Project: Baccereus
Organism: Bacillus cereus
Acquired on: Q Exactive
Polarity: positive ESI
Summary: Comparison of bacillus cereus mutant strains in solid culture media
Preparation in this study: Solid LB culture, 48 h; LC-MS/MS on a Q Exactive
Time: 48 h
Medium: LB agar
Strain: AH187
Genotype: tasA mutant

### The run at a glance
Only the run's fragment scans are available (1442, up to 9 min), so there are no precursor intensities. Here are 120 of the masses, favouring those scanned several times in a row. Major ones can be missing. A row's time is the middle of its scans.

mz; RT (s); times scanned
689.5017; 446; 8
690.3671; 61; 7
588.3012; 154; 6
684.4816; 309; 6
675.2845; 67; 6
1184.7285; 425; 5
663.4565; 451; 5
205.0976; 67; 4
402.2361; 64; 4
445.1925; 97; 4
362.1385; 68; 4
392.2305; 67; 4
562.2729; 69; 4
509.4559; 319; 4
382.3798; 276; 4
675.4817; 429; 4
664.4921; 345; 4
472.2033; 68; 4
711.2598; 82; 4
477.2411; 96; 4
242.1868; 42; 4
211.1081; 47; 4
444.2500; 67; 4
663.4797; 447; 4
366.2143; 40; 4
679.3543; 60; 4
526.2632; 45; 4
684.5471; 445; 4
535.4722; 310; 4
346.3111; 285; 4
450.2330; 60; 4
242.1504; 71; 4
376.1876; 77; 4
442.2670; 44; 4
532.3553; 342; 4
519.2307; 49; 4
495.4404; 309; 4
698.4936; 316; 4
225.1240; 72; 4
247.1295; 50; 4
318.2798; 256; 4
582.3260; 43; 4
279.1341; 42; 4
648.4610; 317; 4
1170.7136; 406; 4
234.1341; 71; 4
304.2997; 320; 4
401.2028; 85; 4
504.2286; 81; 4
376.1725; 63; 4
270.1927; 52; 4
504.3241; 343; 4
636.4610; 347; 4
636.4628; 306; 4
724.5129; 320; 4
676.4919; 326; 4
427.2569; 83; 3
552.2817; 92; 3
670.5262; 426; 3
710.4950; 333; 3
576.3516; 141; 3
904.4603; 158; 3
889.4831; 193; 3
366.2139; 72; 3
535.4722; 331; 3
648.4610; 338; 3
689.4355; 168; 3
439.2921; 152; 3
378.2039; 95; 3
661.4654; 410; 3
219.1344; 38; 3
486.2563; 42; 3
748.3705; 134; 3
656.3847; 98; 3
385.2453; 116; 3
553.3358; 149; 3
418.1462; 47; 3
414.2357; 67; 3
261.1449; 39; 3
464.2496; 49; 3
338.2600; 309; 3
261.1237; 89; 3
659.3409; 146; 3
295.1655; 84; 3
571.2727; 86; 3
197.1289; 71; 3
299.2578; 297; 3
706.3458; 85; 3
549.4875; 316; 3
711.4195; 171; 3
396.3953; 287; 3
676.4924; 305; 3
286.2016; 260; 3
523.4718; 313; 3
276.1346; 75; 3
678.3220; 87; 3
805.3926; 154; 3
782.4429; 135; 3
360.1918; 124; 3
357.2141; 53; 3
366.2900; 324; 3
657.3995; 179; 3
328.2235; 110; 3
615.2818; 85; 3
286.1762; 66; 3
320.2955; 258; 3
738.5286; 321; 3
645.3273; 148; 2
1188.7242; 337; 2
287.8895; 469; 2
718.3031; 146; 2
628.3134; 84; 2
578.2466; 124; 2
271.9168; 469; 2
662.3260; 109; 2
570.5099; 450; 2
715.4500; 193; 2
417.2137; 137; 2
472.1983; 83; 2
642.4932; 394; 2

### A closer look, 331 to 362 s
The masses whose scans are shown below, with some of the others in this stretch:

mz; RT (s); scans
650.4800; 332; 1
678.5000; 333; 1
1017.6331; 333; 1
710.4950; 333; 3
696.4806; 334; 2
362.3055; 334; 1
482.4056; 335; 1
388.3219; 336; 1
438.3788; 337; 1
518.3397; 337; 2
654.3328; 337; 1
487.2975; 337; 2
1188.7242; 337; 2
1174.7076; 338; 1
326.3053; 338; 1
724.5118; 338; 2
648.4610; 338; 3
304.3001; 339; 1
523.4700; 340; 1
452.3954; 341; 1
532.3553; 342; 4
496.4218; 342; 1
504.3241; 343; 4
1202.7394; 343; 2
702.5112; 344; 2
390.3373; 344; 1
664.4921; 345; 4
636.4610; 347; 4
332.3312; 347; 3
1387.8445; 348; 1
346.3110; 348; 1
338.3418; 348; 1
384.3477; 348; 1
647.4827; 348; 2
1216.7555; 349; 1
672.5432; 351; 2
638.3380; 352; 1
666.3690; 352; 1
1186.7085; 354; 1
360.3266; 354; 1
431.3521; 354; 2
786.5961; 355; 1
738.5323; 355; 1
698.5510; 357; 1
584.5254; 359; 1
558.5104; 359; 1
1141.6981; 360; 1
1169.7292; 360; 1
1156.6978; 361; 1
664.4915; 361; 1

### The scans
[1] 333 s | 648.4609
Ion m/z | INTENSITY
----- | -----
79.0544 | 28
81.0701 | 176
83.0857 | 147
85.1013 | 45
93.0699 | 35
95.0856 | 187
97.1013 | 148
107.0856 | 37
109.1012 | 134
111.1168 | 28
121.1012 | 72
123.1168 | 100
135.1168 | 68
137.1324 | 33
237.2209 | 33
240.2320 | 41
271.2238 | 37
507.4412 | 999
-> phosphatidylethanolamine; PE 29:1; C34H66NO8P; [M+H]+.
Peak assignments: 81.0701 = C6H9+ | 83.0857 = C6H11+ | 85.1013 = C6H13+ | 95.0856 = C7H11+ | 97.1013 = C7H13+ | 109.1012 = C8H13+ | 121.1012 = C9H13+ | 123.1168 = C9H15+ | 135.1168 = C10H15+ | 240.2320 = C15H30NO+ | 507.4412 = C32H59O4+ (loss of C2H8NO4P)

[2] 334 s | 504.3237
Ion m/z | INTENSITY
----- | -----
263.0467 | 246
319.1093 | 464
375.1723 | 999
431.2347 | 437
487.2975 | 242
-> Tentatively CC(C)(C)c1cc2c(c(C(C)(C)C)c1)OP(=O)(O)Oc1c(cc(C(C)(C)C)cc1C(C)(C)C)C2 (C29H43O4P, [M+NH4]+).
Chance of each structure for C29H43O4P [M+NH4]+: CC(C)(C)c1cc2c(c(C(C)(C)C)c1)OP(=O)(O)Oc1c(cc(C(C)(C)C)cc1C(C)(C)C)C2: 63% | none of these: 37%
Peak assignments: 263.0467 = C13H12O4P+ | 319.1093 = C17H20O4P+ (loss of C12H27N) | 375.1723 = C21H28O4P+ (loss of C8H19N) | 431.2347 = C25H36O4P+ (loss of C4H11N) | 487.2975 = C29H44O4P+ (loss of NH3)

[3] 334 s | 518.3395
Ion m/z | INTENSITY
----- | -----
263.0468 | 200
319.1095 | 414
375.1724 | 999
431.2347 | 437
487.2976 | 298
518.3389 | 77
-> Mass differences fit CH5N to 487.2976. Tentative formulas, best first: C30H49NO4P+ 0.34.

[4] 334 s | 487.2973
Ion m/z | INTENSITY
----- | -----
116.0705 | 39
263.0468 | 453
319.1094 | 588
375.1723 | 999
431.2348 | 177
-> Tentatively CC(C)(C)c1cc2c(c(C(C)(C)C)c1)OP(=O)(O)Oc1c(cc(C(C)(C)C)cc1C(C)(C)C)C2 (C29H43O4P, [M+H]+).
Chance of each structure for C29H43O4P [M+H]+: CC(C)(C)c1cc2c(c(C(C)(C)C)c1)OP(=O)(O)Oc1c(cc(C(C)(C)C)cc1C(C)(C)C)C2: 54% | CC(C)(C)c1ccc2c(C(C)(C)C)c1Cc1c(C(C)(C)C)ccc(c1C(C)(C)C)OP(=O)(O)O2: 4% | COP1(=O)Oc2c(cc(C(C)(C)C)cc2C(C)(C)C)-c2cc(C(C)(C)C)cc(C(C)(C)C)c2O1: 4% | CC(C)(C)c1cc2c(c(C(C)(C)C)c1)Cc1c(cc(C(C)(C)C)cc1C(C)(C)C)OP(=O)(O)O2: 4% | none of these: 34%
Peak assignments: 263.0468 = C13H12O4P+ | 319.1094 = C17H20O4P+ (loss of C12H24) | 375.1723 = C21H28O4P+ (loss of C8H16) | 431.2348 = C25H36O4P+ (loss of C4H8)

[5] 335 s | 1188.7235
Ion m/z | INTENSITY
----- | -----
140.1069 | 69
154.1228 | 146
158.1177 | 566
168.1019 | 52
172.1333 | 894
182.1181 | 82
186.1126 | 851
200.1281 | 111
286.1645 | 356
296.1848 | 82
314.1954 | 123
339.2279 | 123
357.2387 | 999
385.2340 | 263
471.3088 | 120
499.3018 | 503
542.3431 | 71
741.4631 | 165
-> Likely formula C57H98N6O19 ([M+NH4]+, ion C57H102N7O19+). Likely class: Peptidomimetics.
Chance of each structure for C57H98N6O19 [M+NH4]+: CC(C)CC(O)C(=O)NC(C)C(=O)OC(C(=O)NC(C(=O)OC(CC(C)C)C(=O)NC(C)C(=O)OC(C(=O)NC(C(=O)OC(CC(C)C)C(=O)NC(C)C(=O)OC(C(=O)NC(C(=O)O)C(C)C)C(C)C)C(C)C)C(C)C)C(C)C)C(C)C: 14% | CC(C)CC(OC(=O)C(NC(=O)C(O)C(C)C)C(C)C)C(=O)NC(C)C(=O)OC(C(=O)NC(C(=O)OC(CC(C)C)C(=O)NC(C)C(=O)OC(C(=O)NC(C(=O)OC(CC(C)C)C(=O)NC(C)C(=O)O)C(C)C)C(C)C)C(C)C)C(C)C: 11% | CC(C)CC(OC(=O)C(N)C(C)C)C(=O)NC(C)C(=O)OC(C(=O)NC(C(=O)OC(CC(C)C)C(=O)NC(C)C(=O)OC(C(=O)NC(C(=O)OC(CC(C)C)C(=O)NC(C)C(=O)OC(C(=O)O)C(C)C)C(C)C)C(C)C)C(C)C)C(C)C: 4% | none of these: 71%
Peak assignments: 140.1069 = C8H14NO+ | 154.1228 = C9H16NO+ | 158.1177 = C8H16NO2+ | 168.1019 = C9H14NO2+ | 172.1333 = C9H18NO2+ | 182.1181 = C10H16NO2+ | 186.1126 = C9H16NO3+ | 200.1281 = C10H18NO3+ | 286.1645 = C14H24NO5+ | 339.2279 = C18H31N2O4+

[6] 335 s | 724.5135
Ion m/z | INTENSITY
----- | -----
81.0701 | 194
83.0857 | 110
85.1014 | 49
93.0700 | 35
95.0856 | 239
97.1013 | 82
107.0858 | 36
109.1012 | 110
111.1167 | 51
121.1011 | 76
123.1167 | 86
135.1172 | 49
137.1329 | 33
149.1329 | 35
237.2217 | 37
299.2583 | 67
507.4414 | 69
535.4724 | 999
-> [M+NH4]+ of PG 31:1, C37H71O10P (rule-based lipid annotation).
Peak assignments: 81.0701 = C6H9+ | 83.0857 = C6H11+ | 85.1014 = C6H13+ | 95.0856 = C7H11+ | 97.1013 = C7H13+ | 109.1012 = C8H13+ | 111.1167 = C8H15+ | 121.1011 = C9H13+ | 123.1167 = C9H15+ | 135.1172 = C10H15+ | 299.2583 = C18H35O3+ | 507.4414 = C32H59O4+ | 535.4724 = C34H63O4+

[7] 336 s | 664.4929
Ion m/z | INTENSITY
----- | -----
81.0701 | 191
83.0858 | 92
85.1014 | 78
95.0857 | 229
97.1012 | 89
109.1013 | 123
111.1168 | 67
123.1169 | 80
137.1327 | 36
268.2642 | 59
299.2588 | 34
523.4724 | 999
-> Fragments are those of a phosphatidylethanolamine. Mass fits PE 30:0, C35H70NO8P, as [M+H]+.
Peak assignments: 81.0701 = C6H9+ | 83.0858 = C6H11+ | 85.1014 = C6H13+ | 95.0857 = C7H11+ | 97.1012 = C7H13+ | 109.1013 = C8H13+ | 111.1168 = C8H15+ | 123.1169 = C9H15+ | 268.2642 = C17H34NO+ | 523.4724 = C33H63O4+ (loss of C2H8NO4P)

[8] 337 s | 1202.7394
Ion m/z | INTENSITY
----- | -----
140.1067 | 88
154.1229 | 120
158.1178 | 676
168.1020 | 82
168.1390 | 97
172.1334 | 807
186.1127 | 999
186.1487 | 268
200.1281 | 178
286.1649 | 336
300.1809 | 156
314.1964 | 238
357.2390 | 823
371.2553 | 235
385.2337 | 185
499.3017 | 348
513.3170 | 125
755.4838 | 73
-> By mass alone: 172.1334 C9H18NO2+, 168.1390 C10H18NO+, 158.1178 C8H16NO2+, 154.1229 C9H16NO+.

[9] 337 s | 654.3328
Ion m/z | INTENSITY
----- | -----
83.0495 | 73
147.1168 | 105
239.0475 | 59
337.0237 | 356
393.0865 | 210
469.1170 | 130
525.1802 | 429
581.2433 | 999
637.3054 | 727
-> Tentatively CC(C)(C)c1ccc(OP2(=O)OCC3(CO2)COP(=O)(Oc2ccc(C(C)(C)C)cc2C(C)(C)C)OC3)c(C(C)(C)C)c1 (C33H50O8P2, [M+NH4]+). Likely class: Organic phosphoric acids and derivatives.
Chance of each structure for C33H50O8P2 [M+NH4]+: CC(C)(C)c1ccc(OP2(=O)OCC3(CO2)COP(=O)(Oc2ccc(C(C)(C)C)cc2C(C)(C)C)OC3)c(C(C)(C)C)c1: 66% | none of these: 34%
Peak assignments: 83.0495 = C5H7O+ | 147.1168 = C11H15+ | 239.0475 = C11H12O4P+ | 337.0237 = C11H15O8P2+ | 393.0865 = C15H23O8P2+ | 469.1170 = C21H27O8P2+ (loss of C12H27N) | 525.1802 = C25H35O8P2+ (loss of C8H19N) | 581.2433 = C29H43O8P2+ (loss of C4H11N) | 637.3054 = C33H51O8P2+ (loss of NH3)

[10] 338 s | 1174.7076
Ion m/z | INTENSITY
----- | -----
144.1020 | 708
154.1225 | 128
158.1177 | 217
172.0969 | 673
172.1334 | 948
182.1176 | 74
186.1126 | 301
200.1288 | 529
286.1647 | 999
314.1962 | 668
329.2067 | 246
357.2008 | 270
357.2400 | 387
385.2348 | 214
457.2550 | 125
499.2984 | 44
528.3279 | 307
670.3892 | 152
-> By mass alone: 172.1334 C9H18NO2+, 172.0969 C8H14NO3+, 158.1177 C8H16NO2+, 144.1020 C7H14NO2+.

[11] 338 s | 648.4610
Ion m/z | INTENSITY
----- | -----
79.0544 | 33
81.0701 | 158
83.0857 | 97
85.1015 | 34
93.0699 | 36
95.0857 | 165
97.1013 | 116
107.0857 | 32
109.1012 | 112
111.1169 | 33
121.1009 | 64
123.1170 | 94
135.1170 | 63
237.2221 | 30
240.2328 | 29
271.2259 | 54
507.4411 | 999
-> Fragments are those of a phosphatidylethanolamine. Mass fits PE 29:1, C34H66NO8P, as [M+H]+.
Peak assignments: 81.0701 = C6H9+ | 83.0857 = C6H11+ | 95.0857 = C7H11+ | 97.1013 = C7H13+ | 109.1012 = C8H13+ | 121.1009 = C9H13+ | 123.1170 = C9H15+ | 135.1170 = C10H15+ | 271.2259 = C16H31O3+ | 507.4411 = C32H59O4+ (loss of C2H8NO4P)

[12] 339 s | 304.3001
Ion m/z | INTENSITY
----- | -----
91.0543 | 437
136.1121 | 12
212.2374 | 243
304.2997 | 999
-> Composition C21H38N+; not identified further.
Peak assignments: 91.0543 = C7H7+ | 212.2374 = C14H30N+ (loss of C7H8) | 304.2997 = C21H38N+ (precursor)

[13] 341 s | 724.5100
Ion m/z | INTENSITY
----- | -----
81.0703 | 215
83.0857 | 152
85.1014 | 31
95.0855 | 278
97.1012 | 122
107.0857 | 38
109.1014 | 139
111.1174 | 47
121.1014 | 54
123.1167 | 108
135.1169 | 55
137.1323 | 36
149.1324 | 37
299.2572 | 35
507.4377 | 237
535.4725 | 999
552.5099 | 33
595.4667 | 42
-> Level 3: PG 31:1 | C37H71O10P | [M+NH4]+.
Peak assignments: 81.0703 = C6H9+ | 83.0857 = C6H11+ | 95.0855 = C7H11+ | 97.1012 = C7H13+ | 109.1014 = C8H13+ | 111.1174 = C8H15+ | 121.1014 = C9H13+ | 123.1167 = C9H15+ | 135.1169 = C10H15+ | 535.4725 = C34H63O4+

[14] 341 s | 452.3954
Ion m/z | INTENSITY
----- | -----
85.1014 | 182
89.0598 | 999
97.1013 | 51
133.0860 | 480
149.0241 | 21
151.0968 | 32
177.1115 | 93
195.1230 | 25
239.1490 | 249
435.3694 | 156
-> Likely CCCCCCCCCCCCCCOCCOCCOCCOCCOCCO or a close isomer (C24H50O6, [M+NH4]+). Likely class: Organooxygen compounds.
Peak assignments: 85.1014 = C6H13+ | 97.1013 = C7H13+ | 239.1490 = C10H23O6+ | 435.3694 = C24H51O6+ (loss of NH3)

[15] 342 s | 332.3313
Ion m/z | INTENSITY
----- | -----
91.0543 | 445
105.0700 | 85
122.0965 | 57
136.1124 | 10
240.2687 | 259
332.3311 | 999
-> Composition C23H42N+; not identified further.
Peak assignments: 91.0543 = C7H7+ | 105.0700 = C8H9+ | 122.0965 = C8H12N+ | 240.2687 = C16H34N+ (loss of C7H8) | 332.3311 = C23H42N+ (precursor)

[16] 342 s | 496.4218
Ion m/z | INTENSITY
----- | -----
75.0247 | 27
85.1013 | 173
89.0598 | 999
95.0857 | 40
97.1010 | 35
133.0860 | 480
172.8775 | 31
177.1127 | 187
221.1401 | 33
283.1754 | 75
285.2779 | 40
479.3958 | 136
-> Tentatively 3,6,9,12,15,18-Hexaoxadotriacontan-1-ol, CCCCCCCCCCCCCCOCCOCCOCCOCCOCCOCCO or a related isomer (C26H54O7, [M+NH4]+).
Peak assignments: 85.1013 = C6H13+ | 95.0857 = C7H11+ | 283.1754 = C12H27O7+ | 479.3958 = C26H55O7+ (loss of NH3)

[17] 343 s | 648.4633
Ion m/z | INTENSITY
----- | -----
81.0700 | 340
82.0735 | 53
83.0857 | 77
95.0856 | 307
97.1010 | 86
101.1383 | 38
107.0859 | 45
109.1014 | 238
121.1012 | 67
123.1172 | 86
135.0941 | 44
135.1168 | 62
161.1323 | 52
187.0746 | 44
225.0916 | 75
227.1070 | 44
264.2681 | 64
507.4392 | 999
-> PE 29:1, C34H66NO8P, [M+H]+; phosphatidylethanolamine by its class-specific fragments.
Peak assignments: 81.0700 = C6H9+ | 83.0857 = C6H11+ | 95.0856 = C7H11+ | 97.1010 = C7H13+ | 107.0859 = C8H11+ | 109.1014 = C8H13+ | 121.1012 = C9H13+ | 123.1172 = C9H15+ | 135.1168 = C10H15+ | 161.1323 = C12H17+ | 187.0746 = C12H11O2+ | 225.0916 = C15H13O2+ | 227.1070 = C15H15O2+ | 264.2681 = C18H34N+ | 507.4392 = C32H59O4+ (loss of C2H8NO4P)

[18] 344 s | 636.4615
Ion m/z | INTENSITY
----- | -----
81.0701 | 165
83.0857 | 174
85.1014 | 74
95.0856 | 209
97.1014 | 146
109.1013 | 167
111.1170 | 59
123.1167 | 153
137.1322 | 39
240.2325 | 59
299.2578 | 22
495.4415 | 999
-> Lipid: PE 28:0 (C33H66NO8P, [M+H]+).
Peak assignments: 81.0701 = C6H9+ | 83.0857 = C6H11+ | 85.1014 = C6H13+ | 95.0856 = C7H11+ | 97.1014 = C7H13+ | 109.1013 = C8H13+ | 111.1170 = C8H15+ | 123.1167 = C9H15+ | 240.2325 = C15H30NO+ | 495.4415 = C31H59O4+ (loss of C2H8NO4P)

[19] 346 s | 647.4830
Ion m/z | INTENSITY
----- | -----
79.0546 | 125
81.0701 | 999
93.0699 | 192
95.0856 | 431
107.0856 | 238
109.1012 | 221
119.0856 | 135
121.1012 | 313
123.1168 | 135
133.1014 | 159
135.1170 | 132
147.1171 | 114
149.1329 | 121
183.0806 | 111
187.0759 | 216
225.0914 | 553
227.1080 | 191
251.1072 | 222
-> Ion formula probably C46H63O2+.
Peak assignments: 79.0546 = C6H7+ | 81.0701 = C6H9+ | 93.0699 = C7H9+ | 95.0856 = C7H11+ | 107.0856 = C8H11+ | 109.1012 = C8H13+ | 119.0856 = C9H11+ | 121.1012 = C9H13+ | 123.1168 = C9H15+ | 133.1014 = C10H13+ | 135.1170 = C10H15+ | 147.1171 = C11H15+ | 149.1329 = C11H17+ | 183.0806 = C13H11O+ | 187.0759 = C12H11O2+ | 225.0914 = C15H13O2+ | 251.1072 = C17H15O2+

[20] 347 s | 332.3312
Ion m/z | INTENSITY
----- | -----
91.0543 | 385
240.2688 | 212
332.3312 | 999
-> [M]+ of C23H42N: Benzyl-dimethyl-tetradecylammonium, CCCCCCCCCCCCCC[N+](C)(C)Cc1ccccc1, or an isomer much like it.
Peak assignments: 91.0543 = C7H7+ | 240.2688 = C16H34N+ (loss of C7H8) | 332.3312 = C23H42N+ (precursor)

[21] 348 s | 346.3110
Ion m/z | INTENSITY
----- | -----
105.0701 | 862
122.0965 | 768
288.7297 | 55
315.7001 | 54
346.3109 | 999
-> Tentatively N-(2-phenylethyl)pentadecanamide, CCCCCCCCCCCCCCC(=O)NCCc1ccccc1 or a related isomer (C23H39NO, [M+H]+).
Peak assignments: 105.0701 = C8H9+ | 122.0965 = C8H12N+ | 346.3109 = C23H40NO+ (precursor)

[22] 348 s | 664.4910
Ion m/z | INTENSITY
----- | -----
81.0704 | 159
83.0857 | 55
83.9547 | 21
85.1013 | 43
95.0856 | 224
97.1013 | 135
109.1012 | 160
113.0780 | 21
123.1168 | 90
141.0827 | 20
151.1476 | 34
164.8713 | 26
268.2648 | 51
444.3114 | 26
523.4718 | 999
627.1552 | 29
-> phosphatidylethanolamine; PE 30:0; C35H70NO8P; [M+H]+.
Peak assignments: 81.0704 = C6H9+ | 83.0857 = C6H11+ | 85.1013 = C6H13+ | 95.0856 = C7H11+ | 97.1013 = C7H13+ | 109.1012 = C8H13+ | 123.1168 = C9H15+ | 268.2648 = C17H34NO+ | 523.4718 = C33H63O4+ (loss of C2H8NO4P)

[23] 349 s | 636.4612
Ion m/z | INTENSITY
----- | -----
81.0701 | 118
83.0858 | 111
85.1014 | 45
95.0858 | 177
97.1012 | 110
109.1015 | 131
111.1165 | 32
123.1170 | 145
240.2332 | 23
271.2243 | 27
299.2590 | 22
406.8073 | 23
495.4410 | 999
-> Lipid: PE 28:0 (C33H66NO8P, [M+H]+).
Peak assignments: 81.0701 = C6H9+ | 83.0858 = C6H11+ | 85.1014 = C6H13+ | 95.0858 = C7H11+ | 97.1012 = C7H13+ | 109.1015 = C8H13+ | 123.1170 = C9H15+ | 495.4410 = C31H59O4+ (loss of C2H8NO4P)

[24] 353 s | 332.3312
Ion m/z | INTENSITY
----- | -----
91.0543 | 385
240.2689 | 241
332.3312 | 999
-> [M]+ of C23H42N: Benzyl-dimethyl-tetradecylammonium, CCCCCCCCCCCCCC[N+](C)(C)Cc1ccccc1, or an isomer much like it.
Peak assignments: 91.0543 = C7H7+ | 240.2689 = C16H34N+ (loss of C7H8) | 332.3312 = C23H42N+ (precursor)

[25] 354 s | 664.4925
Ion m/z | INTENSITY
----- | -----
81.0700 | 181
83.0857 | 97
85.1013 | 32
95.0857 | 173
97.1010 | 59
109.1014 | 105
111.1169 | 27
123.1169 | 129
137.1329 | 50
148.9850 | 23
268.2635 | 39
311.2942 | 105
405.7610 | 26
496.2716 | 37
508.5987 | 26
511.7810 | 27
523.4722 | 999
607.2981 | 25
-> PE 30:0, C35H70NO8P, [M+H]+; phosphatidylethanolamine by its class-specific fragments. Sum composition; the individual chains are not resolved.
Peak assignments: 81.0700 = C6H9+ | 83.0857 = C6H11+ | 95.0857 = C7H11+ | 97.1010 = C7H13+ | 109.1014 = C8H13+ | 123.1169 = C9H15+ | 137.1329 = C10H17+ | 311.2942 = C20H39O2+ | 523.4722 = C33H63O4+ (loss of C2H8NO4P)

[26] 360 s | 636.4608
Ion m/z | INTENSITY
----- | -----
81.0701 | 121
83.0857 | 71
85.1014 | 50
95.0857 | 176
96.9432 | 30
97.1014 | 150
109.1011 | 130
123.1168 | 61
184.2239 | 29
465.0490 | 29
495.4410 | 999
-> Lipid: PE 28:0 (C33H66NO8P, [M+H]+).
Peak assignments: 81.0701 = C6H9+ | 83.0857 = C6H11+ | 85.1014 = C6H13+ | 95.0857 = C7H11+ | 97.1014 = C7H13+ | 109.1011 = C8H13+ | 123.1168 = C9H15+ | 495.4410 = C31H59O4+ (loss of C2H8NO4P)

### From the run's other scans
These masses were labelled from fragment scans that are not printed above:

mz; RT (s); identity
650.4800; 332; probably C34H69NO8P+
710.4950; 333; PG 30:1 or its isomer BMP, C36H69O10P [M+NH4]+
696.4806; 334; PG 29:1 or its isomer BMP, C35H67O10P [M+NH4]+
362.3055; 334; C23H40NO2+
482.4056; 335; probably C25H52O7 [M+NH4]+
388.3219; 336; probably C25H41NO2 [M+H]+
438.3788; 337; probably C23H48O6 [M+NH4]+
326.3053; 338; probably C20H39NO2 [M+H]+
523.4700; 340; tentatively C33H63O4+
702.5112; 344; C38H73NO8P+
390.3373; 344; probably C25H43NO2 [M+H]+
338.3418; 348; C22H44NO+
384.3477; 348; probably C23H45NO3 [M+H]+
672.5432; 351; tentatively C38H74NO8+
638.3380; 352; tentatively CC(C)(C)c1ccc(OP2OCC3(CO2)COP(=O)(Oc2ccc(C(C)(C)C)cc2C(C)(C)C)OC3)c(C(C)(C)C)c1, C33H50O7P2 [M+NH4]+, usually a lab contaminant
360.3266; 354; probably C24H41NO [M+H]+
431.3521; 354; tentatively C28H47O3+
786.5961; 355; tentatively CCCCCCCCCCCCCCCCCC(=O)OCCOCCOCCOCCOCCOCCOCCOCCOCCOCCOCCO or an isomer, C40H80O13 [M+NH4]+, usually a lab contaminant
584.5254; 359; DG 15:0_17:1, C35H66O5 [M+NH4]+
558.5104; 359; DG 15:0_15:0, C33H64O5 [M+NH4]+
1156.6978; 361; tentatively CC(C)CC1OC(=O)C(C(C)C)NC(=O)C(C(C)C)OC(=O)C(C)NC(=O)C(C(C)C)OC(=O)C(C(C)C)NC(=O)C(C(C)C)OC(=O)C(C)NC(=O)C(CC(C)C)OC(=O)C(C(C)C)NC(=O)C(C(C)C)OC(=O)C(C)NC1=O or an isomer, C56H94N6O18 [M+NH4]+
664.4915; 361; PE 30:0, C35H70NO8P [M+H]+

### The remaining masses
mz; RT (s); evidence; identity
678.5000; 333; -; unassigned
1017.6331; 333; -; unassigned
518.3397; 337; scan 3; unassigned
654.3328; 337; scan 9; tentatively CC(C)(C)c1ccc(OP2(=O)OCC3(CO2)COP(=O)(Oc2ccc(C(C)(C)C)cc2C(C)(C)C)OC3)c(C(C)(C)C)c1, C33H50O8P2 [M+NH4]+, usually a lab contaminant
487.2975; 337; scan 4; tentatively CC(C)(C)c1cc2c(c(C(C)(C)C)c1)OP(=O)(O)Oc1c(cc(C(C)(C)C)cc1C(C)(C)C)C2, C29H43O4P [M+H]+, usually a lab contaminant
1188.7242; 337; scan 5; probably C57H98N6O19 [M+NH4]+
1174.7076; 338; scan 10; unassigned
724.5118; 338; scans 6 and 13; PG 31:1 or its isomer BMP, C37H71O10P [M+NH4]+
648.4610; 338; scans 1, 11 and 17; PE 29:1, C34H66NO8P [M+H]+
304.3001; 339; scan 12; C21H38N+
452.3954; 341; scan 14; likely CCCCCCCCCCCCCCOCCOCCOCCOCCOCCO or an isomer, C24H50O6 [M+NH4]+, usually a lab contaminant
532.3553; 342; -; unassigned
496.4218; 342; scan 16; tentatively 3,6,9,12,15,18-Hexaoxadotriacontan-1-ol or an isomer, C26H54O7 [M+NH4]+, usually a lab contaminant
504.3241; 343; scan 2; tentatively CC(C)(C)c1cc2c(c(C(C)(C)C)c1)OP(=O)(O)Oc1c(cc(C(C)(C)C)cc1C(C)(C)C)C2, C29H43O4P [M+NH4]+, usually a lab contaminant
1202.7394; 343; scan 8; unassigned
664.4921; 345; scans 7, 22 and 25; PE 30:0, C35H70NO8P [M+H]+
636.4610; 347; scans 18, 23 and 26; PE 28:0, C33H66NO8P [M+H]+
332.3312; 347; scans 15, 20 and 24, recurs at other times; Benzyl-dimethyl-tetradecylammonium or an isomer, C23H42N [M]+, usually a lab contaminant (perhaps background, or a peak's tail)
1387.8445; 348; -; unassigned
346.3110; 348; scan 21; tentatively N-(2-phenylethyl)pentadecanamide or an isomer, C23H39NO [M+H]+
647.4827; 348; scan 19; tentatively C46H63O2+
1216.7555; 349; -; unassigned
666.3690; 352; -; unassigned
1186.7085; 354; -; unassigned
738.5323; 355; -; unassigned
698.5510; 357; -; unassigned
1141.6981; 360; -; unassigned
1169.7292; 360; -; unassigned